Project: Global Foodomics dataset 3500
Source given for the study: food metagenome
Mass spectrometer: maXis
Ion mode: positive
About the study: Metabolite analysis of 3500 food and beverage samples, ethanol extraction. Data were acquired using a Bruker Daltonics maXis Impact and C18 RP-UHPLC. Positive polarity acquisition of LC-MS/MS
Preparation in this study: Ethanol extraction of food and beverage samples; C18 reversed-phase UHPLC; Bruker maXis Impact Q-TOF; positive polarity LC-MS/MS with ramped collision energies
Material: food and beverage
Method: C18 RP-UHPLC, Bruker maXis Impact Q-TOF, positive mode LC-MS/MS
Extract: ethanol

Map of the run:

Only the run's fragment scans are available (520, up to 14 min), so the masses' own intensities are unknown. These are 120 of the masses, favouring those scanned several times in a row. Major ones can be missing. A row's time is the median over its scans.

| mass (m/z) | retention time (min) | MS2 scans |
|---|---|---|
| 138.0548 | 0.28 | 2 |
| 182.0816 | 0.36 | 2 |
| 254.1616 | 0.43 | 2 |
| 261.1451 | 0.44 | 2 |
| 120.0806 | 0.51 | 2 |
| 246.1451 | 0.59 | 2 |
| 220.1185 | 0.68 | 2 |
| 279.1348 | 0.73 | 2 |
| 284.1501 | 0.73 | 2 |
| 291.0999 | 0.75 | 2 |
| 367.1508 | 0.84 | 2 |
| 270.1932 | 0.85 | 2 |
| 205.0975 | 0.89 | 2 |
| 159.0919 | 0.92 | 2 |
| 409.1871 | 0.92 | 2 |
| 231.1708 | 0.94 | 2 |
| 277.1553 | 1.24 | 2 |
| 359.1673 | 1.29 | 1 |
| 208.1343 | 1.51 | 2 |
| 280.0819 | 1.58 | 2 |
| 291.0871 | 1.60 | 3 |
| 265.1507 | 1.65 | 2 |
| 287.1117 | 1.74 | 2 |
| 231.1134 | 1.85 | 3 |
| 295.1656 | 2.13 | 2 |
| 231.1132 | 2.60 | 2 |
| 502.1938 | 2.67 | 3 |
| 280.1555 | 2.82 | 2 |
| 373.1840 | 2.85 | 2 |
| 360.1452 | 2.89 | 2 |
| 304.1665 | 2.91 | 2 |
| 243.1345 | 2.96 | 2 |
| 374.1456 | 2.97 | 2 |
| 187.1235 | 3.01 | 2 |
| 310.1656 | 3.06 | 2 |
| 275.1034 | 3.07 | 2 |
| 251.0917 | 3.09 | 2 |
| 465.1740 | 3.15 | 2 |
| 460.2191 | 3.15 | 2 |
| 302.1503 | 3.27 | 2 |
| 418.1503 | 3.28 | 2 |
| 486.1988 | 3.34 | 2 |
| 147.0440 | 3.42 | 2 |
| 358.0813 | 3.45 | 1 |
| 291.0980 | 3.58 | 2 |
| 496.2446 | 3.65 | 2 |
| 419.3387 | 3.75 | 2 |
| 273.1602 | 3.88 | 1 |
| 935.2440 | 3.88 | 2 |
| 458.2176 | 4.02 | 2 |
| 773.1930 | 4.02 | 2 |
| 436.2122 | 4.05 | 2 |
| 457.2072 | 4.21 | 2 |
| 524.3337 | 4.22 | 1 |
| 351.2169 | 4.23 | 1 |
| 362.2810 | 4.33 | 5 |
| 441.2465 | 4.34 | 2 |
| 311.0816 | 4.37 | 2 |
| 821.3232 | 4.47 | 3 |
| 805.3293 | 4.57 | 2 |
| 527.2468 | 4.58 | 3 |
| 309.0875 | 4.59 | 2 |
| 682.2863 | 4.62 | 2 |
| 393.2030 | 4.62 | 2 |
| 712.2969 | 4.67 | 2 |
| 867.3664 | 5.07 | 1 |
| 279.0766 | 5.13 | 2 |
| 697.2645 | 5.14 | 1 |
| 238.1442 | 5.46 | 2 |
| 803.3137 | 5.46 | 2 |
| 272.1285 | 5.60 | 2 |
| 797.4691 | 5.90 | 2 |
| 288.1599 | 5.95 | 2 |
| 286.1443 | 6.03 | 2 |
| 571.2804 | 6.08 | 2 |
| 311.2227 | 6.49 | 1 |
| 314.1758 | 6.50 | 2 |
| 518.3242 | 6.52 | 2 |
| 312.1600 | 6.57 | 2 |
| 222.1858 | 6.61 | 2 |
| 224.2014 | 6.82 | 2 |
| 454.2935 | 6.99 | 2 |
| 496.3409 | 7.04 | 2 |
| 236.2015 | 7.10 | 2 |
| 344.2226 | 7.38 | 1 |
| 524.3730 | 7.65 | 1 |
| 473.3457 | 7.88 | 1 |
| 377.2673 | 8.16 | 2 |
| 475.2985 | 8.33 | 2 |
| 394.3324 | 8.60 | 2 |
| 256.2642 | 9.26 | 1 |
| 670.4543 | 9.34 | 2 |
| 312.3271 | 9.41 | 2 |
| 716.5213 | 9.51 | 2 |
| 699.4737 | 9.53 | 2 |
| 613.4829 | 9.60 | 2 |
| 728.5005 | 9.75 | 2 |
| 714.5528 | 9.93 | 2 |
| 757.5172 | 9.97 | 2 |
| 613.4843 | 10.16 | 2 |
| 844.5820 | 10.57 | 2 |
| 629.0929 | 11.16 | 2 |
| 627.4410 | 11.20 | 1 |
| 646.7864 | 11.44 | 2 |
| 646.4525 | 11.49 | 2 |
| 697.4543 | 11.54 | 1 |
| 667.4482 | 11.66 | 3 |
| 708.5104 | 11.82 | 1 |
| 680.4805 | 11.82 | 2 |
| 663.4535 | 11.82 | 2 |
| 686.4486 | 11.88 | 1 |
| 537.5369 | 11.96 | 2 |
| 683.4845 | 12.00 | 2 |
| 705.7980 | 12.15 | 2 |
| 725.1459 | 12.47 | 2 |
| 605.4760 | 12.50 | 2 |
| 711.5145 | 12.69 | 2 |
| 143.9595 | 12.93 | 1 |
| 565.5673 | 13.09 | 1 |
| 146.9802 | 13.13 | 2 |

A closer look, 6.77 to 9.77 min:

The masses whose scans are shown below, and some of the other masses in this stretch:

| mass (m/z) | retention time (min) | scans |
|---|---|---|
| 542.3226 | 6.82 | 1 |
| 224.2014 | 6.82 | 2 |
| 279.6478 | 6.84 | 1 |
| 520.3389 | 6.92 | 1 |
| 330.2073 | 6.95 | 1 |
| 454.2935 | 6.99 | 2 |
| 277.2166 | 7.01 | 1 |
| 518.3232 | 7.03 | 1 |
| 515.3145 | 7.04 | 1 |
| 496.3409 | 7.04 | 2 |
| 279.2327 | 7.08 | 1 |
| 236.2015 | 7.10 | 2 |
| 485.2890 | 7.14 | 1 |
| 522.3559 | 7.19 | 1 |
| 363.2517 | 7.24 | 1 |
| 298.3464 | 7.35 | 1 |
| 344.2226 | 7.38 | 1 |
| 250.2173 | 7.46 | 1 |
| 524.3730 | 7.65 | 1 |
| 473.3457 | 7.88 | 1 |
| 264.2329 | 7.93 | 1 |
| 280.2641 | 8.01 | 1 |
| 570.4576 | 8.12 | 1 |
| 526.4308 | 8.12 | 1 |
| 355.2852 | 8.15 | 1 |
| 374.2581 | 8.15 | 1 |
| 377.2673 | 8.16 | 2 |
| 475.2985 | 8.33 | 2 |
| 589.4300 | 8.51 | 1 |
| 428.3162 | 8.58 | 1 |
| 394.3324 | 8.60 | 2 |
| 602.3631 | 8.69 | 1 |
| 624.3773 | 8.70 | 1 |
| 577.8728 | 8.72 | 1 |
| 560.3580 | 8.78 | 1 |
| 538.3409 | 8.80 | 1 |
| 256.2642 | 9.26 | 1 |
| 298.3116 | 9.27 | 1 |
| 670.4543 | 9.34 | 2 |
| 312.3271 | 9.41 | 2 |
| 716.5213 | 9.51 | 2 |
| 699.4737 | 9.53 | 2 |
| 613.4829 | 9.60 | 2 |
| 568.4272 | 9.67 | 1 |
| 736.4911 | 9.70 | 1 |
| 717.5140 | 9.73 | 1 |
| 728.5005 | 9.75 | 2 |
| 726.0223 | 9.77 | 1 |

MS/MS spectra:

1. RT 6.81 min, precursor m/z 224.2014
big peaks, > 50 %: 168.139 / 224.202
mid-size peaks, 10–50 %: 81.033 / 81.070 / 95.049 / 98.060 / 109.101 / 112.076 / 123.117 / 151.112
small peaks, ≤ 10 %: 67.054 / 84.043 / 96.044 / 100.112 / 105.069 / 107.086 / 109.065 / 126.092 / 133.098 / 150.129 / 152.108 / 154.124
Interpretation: Likely the lipid FA 10:2 amide of isobutylamine (C14H25NO, [M+H]+). (p = 0.77).
Assigned peaks:
  224.202 C14H26NO+ (precursor)
  168.139 C10H18NO+
  151.112 C10H15O+
  126.092 C7H12NO+
  123.117 C9H15+
  112.076 C6H10NO+
  109.101 C8H13+
  109.065 C7H9O+
  107.086 C8H11+
  105.069 C8H9+
  100.112 C6H14N+
  98.060 C5H8NO+
  96.044 C5H6NO+
  95.049 C6H7O+
  81.070 C6H9+
  81.033 C5H5O+
  67.054 C5H7+

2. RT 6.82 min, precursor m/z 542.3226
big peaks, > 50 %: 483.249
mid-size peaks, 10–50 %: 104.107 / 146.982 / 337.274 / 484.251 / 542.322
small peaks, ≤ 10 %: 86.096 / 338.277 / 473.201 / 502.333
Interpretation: C26H50NNaO7P+; most likely C26H50NO7P as [M+Na]+. No structure assigned. (p = 0.99). Class: Glycerophospholipids.
Assigned peaks:
  483.249 C23H41NaO7P+
  337.274 C21H37O3+
  146.982 C2H5NaO4P+
  104.107 C5H14NO+
  86.096 C5H12N+

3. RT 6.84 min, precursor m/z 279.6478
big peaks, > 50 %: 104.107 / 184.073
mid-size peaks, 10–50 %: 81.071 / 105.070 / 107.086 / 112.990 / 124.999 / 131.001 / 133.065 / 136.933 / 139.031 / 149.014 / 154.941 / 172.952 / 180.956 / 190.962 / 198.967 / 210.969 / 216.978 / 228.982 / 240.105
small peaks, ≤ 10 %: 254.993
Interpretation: Reads as inorganic or metal-containing ion. This scan alone may not settle the call. (p = 0.73)

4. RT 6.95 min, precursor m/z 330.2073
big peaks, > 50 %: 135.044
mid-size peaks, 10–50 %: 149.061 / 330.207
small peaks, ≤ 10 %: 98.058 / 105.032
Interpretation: Tentative composition C20H28NO3+. This ion alone may not settle the call. (p = 0.62).
Assigned peaks:
  330.207 C20H28NO3+ (precursor)
  149.061 C9H9O2+
  135.044 C8H7O2+

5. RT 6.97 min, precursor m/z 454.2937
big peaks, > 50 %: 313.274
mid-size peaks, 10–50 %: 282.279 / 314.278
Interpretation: lysophosphatidylethanolamine; LPE 16:0; C21H44NO7P; [M+H]+. Branching and the place of the chain on the backbone are not determined.
Assigned peaks:
  313.274 C19H37O3+
  282.279 C18H36NO+

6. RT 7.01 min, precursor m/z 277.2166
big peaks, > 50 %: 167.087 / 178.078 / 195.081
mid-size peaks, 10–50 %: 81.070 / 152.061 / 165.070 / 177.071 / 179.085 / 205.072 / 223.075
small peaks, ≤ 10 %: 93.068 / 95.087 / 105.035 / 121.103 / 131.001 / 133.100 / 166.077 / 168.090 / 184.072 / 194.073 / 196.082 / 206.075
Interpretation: Ion formula C18H29O2+; adduct and structure open. This scan alone may not settle the call. Some main peaks are unassigned, so the spectrum may be mixed.

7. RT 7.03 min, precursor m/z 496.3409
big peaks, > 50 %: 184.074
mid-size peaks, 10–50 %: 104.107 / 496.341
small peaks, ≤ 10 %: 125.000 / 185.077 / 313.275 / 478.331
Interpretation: [M+H]+ of LPC 16:0, C24H50NO7P (rule-based lipid annotation).
Assigned peaks:
  496.341 C24H51NO7P+ (precursor)
  478.331 C24H49NO6P+
  313.275 C19H37O3+
  184.074 C5H15NO4P+
  125.000 C2H6O4P+
  104.107 C5H14NO+

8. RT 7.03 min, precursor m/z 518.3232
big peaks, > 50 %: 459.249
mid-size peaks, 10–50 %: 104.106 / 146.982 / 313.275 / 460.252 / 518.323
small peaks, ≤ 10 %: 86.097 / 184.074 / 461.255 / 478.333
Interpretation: Elutes with scan 7, and together they fit one molecule, C24H50NO7P, as [M+H]+ there and [M+Na]+ here. Tentatively the lipid LPC 16:0 (C24H50NO7P, [M+Na]+). This scan alone may not settle the call. (p = 0.63).
Assigned peaks:
  518.323 C24H50NNaO7P+ (precursor)
  459.249 C21H41NaO7P+
  146.982 C2H5NaO4P+
  104.106 C5H14NO+
  86.097 C5H12N+

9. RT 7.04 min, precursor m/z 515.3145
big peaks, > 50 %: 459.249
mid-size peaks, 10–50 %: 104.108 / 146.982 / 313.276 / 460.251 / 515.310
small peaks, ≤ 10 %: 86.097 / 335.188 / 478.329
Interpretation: Neutral losses: C4H8 to 459.249. Low-mass fragments fit 104.108 C5H14NO+, 86.097 C5H12N+. Commonly read as 104.108 (choline), though other structures fit.

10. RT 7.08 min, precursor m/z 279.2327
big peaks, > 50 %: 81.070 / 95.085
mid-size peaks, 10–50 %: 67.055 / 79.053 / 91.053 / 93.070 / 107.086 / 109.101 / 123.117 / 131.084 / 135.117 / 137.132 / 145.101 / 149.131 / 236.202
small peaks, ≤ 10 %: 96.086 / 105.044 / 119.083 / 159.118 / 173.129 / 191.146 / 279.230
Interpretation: Likely the lipid FA 18:3 (C18H30O2, [M+H]+). (p = 0.81).
Assigned peaks:
  279.230 C18H31O2+ (precursor)
  145.101 C11H13+
  137.132 C10H17+
  135.117 C10H15+
  123.117 C9H15+
  109.101 C8H13+
  107.086 C8H11+
  95.085 C7H11+
  93.070 C7H9+
  81.070 C6H9+
  67.055 C5H7+

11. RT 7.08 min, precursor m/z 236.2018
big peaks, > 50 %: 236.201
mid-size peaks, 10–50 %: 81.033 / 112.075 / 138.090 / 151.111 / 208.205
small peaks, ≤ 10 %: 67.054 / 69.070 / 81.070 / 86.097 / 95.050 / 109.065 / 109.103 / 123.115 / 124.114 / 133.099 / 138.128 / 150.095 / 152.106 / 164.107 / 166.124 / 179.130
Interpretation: Likely the lipid FA 10:2 amide of piperidine (C15H25NO, [M+H]+). (p = 0.75).
Assigned peaks:
  236.201 C15H26NO+ (precursor)
  208.205 C14H26N+
  179.130 C11H17NO+•
  164.107 C10H14NO+
  152.106 C9H14NO+
  151.111 C10H15O+
  138.128 C9H16N+
  112.075 C6H10NO+
  109.065 C7H9O+
  95.050 C6H7O+
  86.097 C5H12N+
  81.070 C6H9+
  81.033 C5H5O+
  69.070 C5H9+
  67.054 C5H7+

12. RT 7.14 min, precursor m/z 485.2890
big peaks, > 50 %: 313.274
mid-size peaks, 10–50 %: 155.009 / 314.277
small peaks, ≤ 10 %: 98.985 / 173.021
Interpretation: Lipid LPG 16:0 (C22H45O9P, [M+H]+), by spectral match.
Assigned peaks:
  313.274 C19H37O3+
  173.021 C3H10O6P+

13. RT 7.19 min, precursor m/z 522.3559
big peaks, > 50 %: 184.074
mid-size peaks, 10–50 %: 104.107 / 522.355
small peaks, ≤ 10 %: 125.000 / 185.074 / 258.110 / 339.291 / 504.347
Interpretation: LPC 18:1, C26H52NO7P, [M+H]+; lysophosphatidylcholine by its class-specific fragments. Double-bond position and branching are not determined.
Assigned peaks:
  522.355 C26H53NO7P+ (precursor)
  504.347 C26H51NO6P+
  258.110 C8H21NO6P+
  184.074 C5H15NO4P+
  125.000 C2H6O4P+
  104.107 C5H14NO+

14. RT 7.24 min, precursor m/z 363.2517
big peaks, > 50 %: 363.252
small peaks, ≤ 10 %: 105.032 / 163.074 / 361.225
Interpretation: Tentative composition C20H36NaO4+. This scan alone may not settle the call. (p = 0.83).
Assigned peaks:
  363.252 C20H36NaO4+ (precursor)
  163.074 C8H12NaO2+
  105.032 C5H6NaO+

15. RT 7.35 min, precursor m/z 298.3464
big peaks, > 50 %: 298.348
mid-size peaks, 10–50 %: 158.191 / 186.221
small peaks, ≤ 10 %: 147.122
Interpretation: Ion formula C20H44N+; adduct and structure open. This scan alone may not settle the call.

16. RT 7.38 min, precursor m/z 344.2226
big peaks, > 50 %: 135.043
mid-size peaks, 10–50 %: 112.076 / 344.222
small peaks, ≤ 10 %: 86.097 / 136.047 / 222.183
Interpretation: Putatively Piperolein B (C21H29NO3, [M+H]+): O=C(CCCCCCC=Cc1ccc2c(c1)OCO2)N1CCCCC1 Regioisomers cannot be ruled out by MS2.
Assigned peaks:
  344.222 C21H30NO3+ (precursor)
  135.043 C8H7O2+
  112.076 C6H10NO+
  86.097 C5H12N+

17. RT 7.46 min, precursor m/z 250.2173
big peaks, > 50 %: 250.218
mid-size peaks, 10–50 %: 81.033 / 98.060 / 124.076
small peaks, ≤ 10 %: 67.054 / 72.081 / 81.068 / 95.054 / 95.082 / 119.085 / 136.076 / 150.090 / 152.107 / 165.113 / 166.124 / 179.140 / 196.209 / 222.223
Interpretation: Tentatively the lipid FA 12:2 amide of pyrrolidine (C16H27NO, [M+H]+). (p = 0.67).
Assigned peaks:
  250.218 C16H28NO+ (precursor)
  152.107 C9H14NO+
  136.076 C8H10NO+
  124.076 C7H10NO+
  119.085 C9H11+
  98.060 C5H8NO+
  81.033 C5H5O+
  72.081 C4H10N+
  67.054 C5H7+

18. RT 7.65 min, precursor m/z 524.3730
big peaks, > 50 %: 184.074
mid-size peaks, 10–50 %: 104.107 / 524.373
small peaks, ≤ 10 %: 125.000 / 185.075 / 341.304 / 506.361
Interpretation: [M+H]+ of LPC 18:0, C26H54NO7P (rule-based lipid annotation). Branching and the place of the chain on the backbone are not determined.
Assigned peaks:
  524.373 C26H55NO7P+ (precursor)
  506.361 C26H53NO6P+
  341.304 C21H41O3+
  184.074 C5H15NO4P+
  125.000 C2H6O4P+
  104.107 C5H14NO+

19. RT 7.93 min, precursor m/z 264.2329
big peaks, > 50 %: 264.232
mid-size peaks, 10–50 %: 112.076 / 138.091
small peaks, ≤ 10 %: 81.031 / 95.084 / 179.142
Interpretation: C17H30NO+; most likely C17H29NO as [M+H]+. No structure assigned. (p = 0.74).
Candidates for C17H29NO [M+H]+, with the chance of each:
  CC(C)C1CCC2=CC(=NO)CCC2(C)C1C(C)C 0.33
  5,9-dimethyl-1-piperidin-1-yldeca-2,8-dien-1-one, CC(C)=CCCC(C)CC=CC(=O)N1CCCCC1 0.08
  N,N,3,7,11-pentamethyldodeca-2,6,10-trienamide, CC(C)=CCCC(C)=CCCC(C)=CC(=O)N(C)C 0.05
  other 0.54
Assigned peaks:
  264.232 C17H30NO+ (precursor)
  138.091 C8H12NO+
  112.076 C6H10NO+

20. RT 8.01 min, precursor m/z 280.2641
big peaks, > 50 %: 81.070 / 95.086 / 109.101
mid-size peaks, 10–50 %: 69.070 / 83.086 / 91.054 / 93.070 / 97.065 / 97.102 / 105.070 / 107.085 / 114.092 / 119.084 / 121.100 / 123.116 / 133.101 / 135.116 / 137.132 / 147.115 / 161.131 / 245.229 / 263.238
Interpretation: Likely the lipid FA 18:2 amide (C18H33NO, [M+H]+). (p = 0.77).
Assigned peaks:
  137.132 C10H17+
  135.116 C10H15+
  133.101 C10H13+
  123.116 C9H15+
  109.101 C8H13+
  107.085 C8H11+
  105.070 C8H9+
  97.102 C7H13+
  97.065 C6H9O+
  95.086 C7H11+
  93.070 C7H9+
  91.054 C7H7+
  83.086 C6H11+
  81.070 C6H9+
  69.070 C5H9+

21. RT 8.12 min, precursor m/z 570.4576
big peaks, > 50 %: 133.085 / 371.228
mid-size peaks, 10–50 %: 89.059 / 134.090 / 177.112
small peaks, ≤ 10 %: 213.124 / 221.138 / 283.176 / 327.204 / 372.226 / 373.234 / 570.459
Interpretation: C29H64NO9+; most likely C29H60O9 as [M+NH4]+. No structure assigned. (p = 0.94).
Candidates for C29H60O9 [M+NH4]+, with the chance of each:
  CCCCCCCCCCCC(C)OCCOCCOCCOCCOCCOCCOCCOCCO 0.26
  CCCCCCCCCCCCCOCCOCCOCCOCCOCCOCCOCCOCCO 0.14
  CCCCCCCCCCC(CC)OCCOCCOCCOCCOCCOCCOCCOCCO (in silico) 0.04
  CCCCCCC(CCCCCC)OCCOCCOCCOCCOCCOCCOCCOCCO (in silico) 0.03
  other 0.53
Assigned peaks:
  570.459 C29H64NO9+ (precursor)
  371.228 C16H35O9+
  283.176 C12H27O7+
  221.138 C10H21O5+
  177.112 C8H17O4+
  133.085 C6H13O3+
  89.059 C4H9O2+

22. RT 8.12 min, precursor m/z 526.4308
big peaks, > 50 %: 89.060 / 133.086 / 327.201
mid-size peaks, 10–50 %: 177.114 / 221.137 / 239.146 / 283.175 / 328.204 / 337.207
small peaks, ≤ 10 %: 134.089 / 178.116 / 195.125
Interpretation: Ion formula C27H60NO8+; adduct and structure open. (p = 0.99).
Assigned peaks:
  327.201 C14H31O8+
  283.175 C12H27O7+

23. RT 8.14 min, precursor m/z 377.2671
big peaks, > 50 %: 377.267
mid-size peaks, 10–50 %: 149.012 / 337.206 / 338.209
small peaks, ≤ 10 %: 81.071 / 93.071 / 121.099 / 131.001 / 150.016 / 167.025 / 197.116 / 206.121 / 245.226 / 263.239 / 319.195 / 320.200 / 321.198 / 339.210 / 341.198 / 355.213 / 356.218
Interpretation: Ion formula C21H38NaO4+; adduct and structure open. This ion alone may not settle the call.

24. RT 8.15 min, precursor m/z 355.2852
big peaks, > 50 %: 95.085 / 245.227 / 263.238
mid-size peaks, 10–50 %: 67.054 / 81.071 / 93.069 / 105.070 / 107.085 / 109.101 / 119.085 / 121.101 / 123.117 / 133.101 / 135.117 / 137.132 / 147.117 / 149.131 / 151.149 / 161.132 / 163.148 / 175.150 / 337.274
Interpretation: C21H39O4+; most likely C21H38O4 as [M+H]+. No structure assigned. (p = 0.95).
Assigned peaks:
  337.274 C21H37O3+
  263.238 C18H31O+
  245.227 C18H29+
  163.148 C12H19+
  161.132 C12H17+
  147.117 C11H15+
  137.132 C10H17+
  135.117 C10H15+
  133.101 C10H13+
  123.117 C9H15+
  121.101 C9H13+
  119.085 C9H11+
  109.101 C8H13+
  107.085 C8H11+
  105.070 C8H9+
  95.085 C7H11+
  93.069 C7H9+
  81.071 C6H9+
  67.054 C5H7+

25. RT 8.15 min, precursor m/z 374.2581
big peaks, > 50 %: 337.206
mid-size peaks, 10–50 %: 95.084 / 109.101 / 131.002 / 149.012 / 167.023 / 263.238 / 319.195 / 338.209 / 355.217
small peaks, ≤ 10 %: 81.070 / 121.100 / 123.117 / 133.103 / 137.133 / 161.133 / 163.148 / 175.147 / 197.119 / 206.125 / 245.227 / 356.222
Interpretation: Low-mass fragments fit 161.133 C12H17+, 123.117 C9H15+, 109.101 C8H13+, 81.070 C6H9+.

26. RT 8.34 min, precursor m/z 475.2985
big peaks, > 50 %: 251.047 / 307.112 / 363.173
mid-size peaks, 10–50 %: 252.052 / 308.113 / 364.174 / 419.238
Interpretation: C28H44O4P+; most likely C28H43O4P as [M+H]+. No structure assigned. This scan alone may not settle the call. (p = 0.82).
Candidates for C28H43O4P [M+H]+, with the chance of each:
  bis(2,4-ditert-butylphenyl) hydrogen phosphate, CC(C)(C)c1ccc(OP(=O)(O)Oc2ccc(C(C)(C)C)cc2C(C)(C)C)c(C(C)(C)C)c1 0.36
  bis(2,6-ditert-butylphenyl) hydrogen phosphate, CC(C)(C)c1cccc(C(C)(C)C)c1OP(=O)(O)Oc1c(C(C)(C)C)cccc1C(C)(C)C 0.05
  bis(4-tert-butylphenyl) 2-ethylhexyl phosphate, CCCCC(CC)COP(=O)(Oc1ccc(C(C)(C)C)cc1)Oc1ccc(C(C)(C)C)cc1 0.03
  CC(C)(C)CC(C)(C)c1ccc(OP(=O)(O)Oc2ccc(C(C)(C)CC(C)(C)C)cc2)cc1 0.03
  other 0.53
Assigned peaks:
  363.173 C20H28O4P+
  251.047 C12H12O4P+

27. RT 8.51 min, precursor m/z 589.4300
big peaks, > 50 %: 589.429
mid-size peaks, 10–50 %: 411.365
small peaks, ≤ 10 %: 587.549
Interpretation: Tentative composition C30H62NaO9+. This ion alone may not settle the call.

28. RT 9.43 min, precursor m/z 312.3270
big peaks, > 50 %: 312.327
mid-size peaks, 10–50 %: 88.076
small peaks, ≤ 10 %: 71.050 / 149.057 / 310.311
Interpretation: Ion formula C20H42NO+; adduct and structure open. (p = 0.99).
Candidates for C20H41NO [M+H]+, with the chance of each:
  4-hexadecylmorpholine, CCCCCCCCCCCCCCCCN1CCOCC1 0.14
  other 0.86
Assigned peaks:
  312.327 C20H42NO+ (precursor)
  88.076 C4H10NO+
  71.050 C4H7O+

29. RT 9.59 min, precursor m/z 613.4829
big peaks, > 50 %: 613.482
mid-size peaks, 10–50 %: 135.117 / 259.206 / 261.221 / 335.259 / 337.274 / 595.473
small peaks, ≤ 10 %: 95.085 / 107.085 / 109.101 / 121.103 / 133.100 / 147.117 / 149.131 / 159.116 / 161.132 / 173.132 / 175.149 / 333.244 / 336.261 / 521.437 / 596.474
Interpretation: C39H65O5+; most likely C39H64O5 as [M+H]+. No structure assigned. (p = 0.94).
Assigned peaks:
  613.482 C39H65O5+ (precursor)
  595.473 C39H63O4+
  521.437 C36H57O2+
  337.274 C21H37O3+
  335.259 C21H35O3+
  261.221 C18H29O+
  259.206 C18H27O+
  175.149 C13H19+
  173.132 C13H17+
  161.132 C12H17+
  159.116 C12H15+
  147.117 C11H15+
  135.117 C10H15+
  109.101 C8H13+
  107.085 C8H11+
  95.085 C7H11+

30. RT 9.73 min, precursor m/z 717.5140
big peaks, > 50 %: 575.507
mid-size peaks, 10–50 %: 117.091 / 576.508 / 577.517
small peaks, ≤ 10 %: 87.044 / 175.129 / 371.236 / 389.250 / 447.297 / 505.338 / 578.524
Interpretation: Low-mass fragments fit 117.091 C6H13O2+, 87.044 C4H7O2+.

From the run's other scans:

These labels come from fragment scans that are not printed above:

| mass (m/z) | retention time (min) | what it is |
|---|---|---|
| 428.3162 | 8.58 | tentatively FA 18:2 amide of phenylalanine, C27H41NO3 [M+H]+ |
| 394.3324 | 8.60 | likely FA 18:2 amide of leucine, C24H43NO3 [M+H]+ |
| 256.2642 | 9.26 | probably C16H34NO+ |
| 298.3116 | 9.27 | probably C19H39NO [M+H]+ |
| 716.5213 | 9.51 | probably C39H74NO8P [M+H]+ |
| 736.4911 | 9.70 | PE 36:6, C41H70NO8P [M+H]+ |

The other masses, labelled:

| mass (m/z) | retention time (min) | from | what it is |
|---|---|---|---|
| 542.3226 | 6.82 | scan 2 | probably C26H50NO7P [M+Na]+ |
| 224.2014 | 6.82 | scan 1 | likely FA 10:2 amide of isobutylamine, C14H25NO [M+H]+ |
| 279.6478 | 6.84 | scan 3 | probably an inorganic or metal-containing ion |
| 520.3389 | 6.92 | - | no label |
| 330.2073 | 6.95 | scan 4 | tentatively C20H28NO3+ |
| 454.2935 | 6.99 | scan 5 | LPE 16:0, C21H44NO7P [M+H]+ |
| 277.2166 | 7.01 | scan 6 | probably C18H29O2+ (the spectrum may be mixed) |
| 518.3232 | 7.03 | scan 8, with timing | probably [M+Na]+ of the molecule that gives 496.3409 (LPC 16:0) |
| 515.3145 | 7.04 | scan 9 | no label |
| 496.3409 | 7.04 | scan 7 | LPC 16:0, C24H50NO7P [M+H]+ |
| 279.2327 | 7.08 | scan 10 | likely FA 18:3, C18H30O2 [M+H]+ |
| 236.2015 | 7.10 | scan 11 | likely FA 10:2 amide of piperidine, C15H25NO [M+H]+ |
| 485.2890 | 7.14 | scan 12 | putatively LPG 16:0, C22H45O9P [M+H]+ |
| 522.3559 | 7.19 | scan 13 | LPC 18:1, C26H52NO7P [M+H]+ |
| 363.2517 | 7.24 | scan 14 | tentatively C20H36NaO4+ |
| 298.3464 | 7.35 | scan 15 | probably C20H44N+ |
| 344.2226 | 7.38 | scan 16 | putatively Piperolein B, C21H29NO3 [M+H]+ |
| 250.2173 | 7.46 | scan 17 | tentatively FA 12:2 amide of pyrrolidine, C16H27NO [M+H]+ |
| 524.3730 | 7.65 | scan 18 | LPC 18:0, C26H54NO7P [M+H]+ |
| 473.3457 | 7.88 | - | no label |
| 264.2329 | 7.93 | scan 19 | probably C17H29NO [M+H]+ |
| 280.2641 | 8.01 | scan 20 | likely FA 18:2 amide, C18H33NO [M+H]+ |
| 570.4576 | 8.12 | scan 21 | probably C29H60O9 [M+NH4]+ |
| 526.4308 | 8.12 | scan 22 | C27H60NO8+ |
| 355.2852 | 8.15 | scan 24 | probably C21H38O4 [M+H]+ |
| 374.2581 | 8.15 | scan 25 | no label |
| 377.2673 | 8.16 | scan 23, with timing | probably [M+Na]+ of the molecule that gives 355.2852 (C21H38O4) |
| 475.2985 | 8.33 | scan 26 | probably C28H43O4P [M+H]+ |
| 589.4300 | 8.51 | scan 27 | tentatively C30H62NaO9+ |
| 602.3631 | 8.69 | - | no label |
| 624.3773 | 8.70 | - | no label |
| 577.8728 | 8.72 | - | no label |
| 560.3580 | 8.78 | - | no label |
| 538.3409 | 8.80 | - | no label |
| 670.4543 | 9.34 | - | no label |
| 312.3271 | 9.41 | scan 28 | C20H42NO+ |
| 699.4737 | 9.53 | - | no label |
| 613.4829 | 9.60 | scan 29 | probably C39H64O5 [M+H]+ |
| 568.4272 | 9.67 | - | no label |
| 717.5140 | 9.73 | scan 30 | no label |
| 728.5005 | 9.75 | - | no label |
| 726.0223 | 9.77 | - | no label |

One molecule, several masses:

- At 7.04 min, 2 masses probably come from one molecule, LPC 16:0 (C24H50NO7P): 496.3409 [M+H]+ and 518.3232 [M+Na]+.
- At 8.15 min, 2 masses probably come from one molecule, C21H38O4: 355.2852 [M+H]+ and 377.2673 [M+Na]+.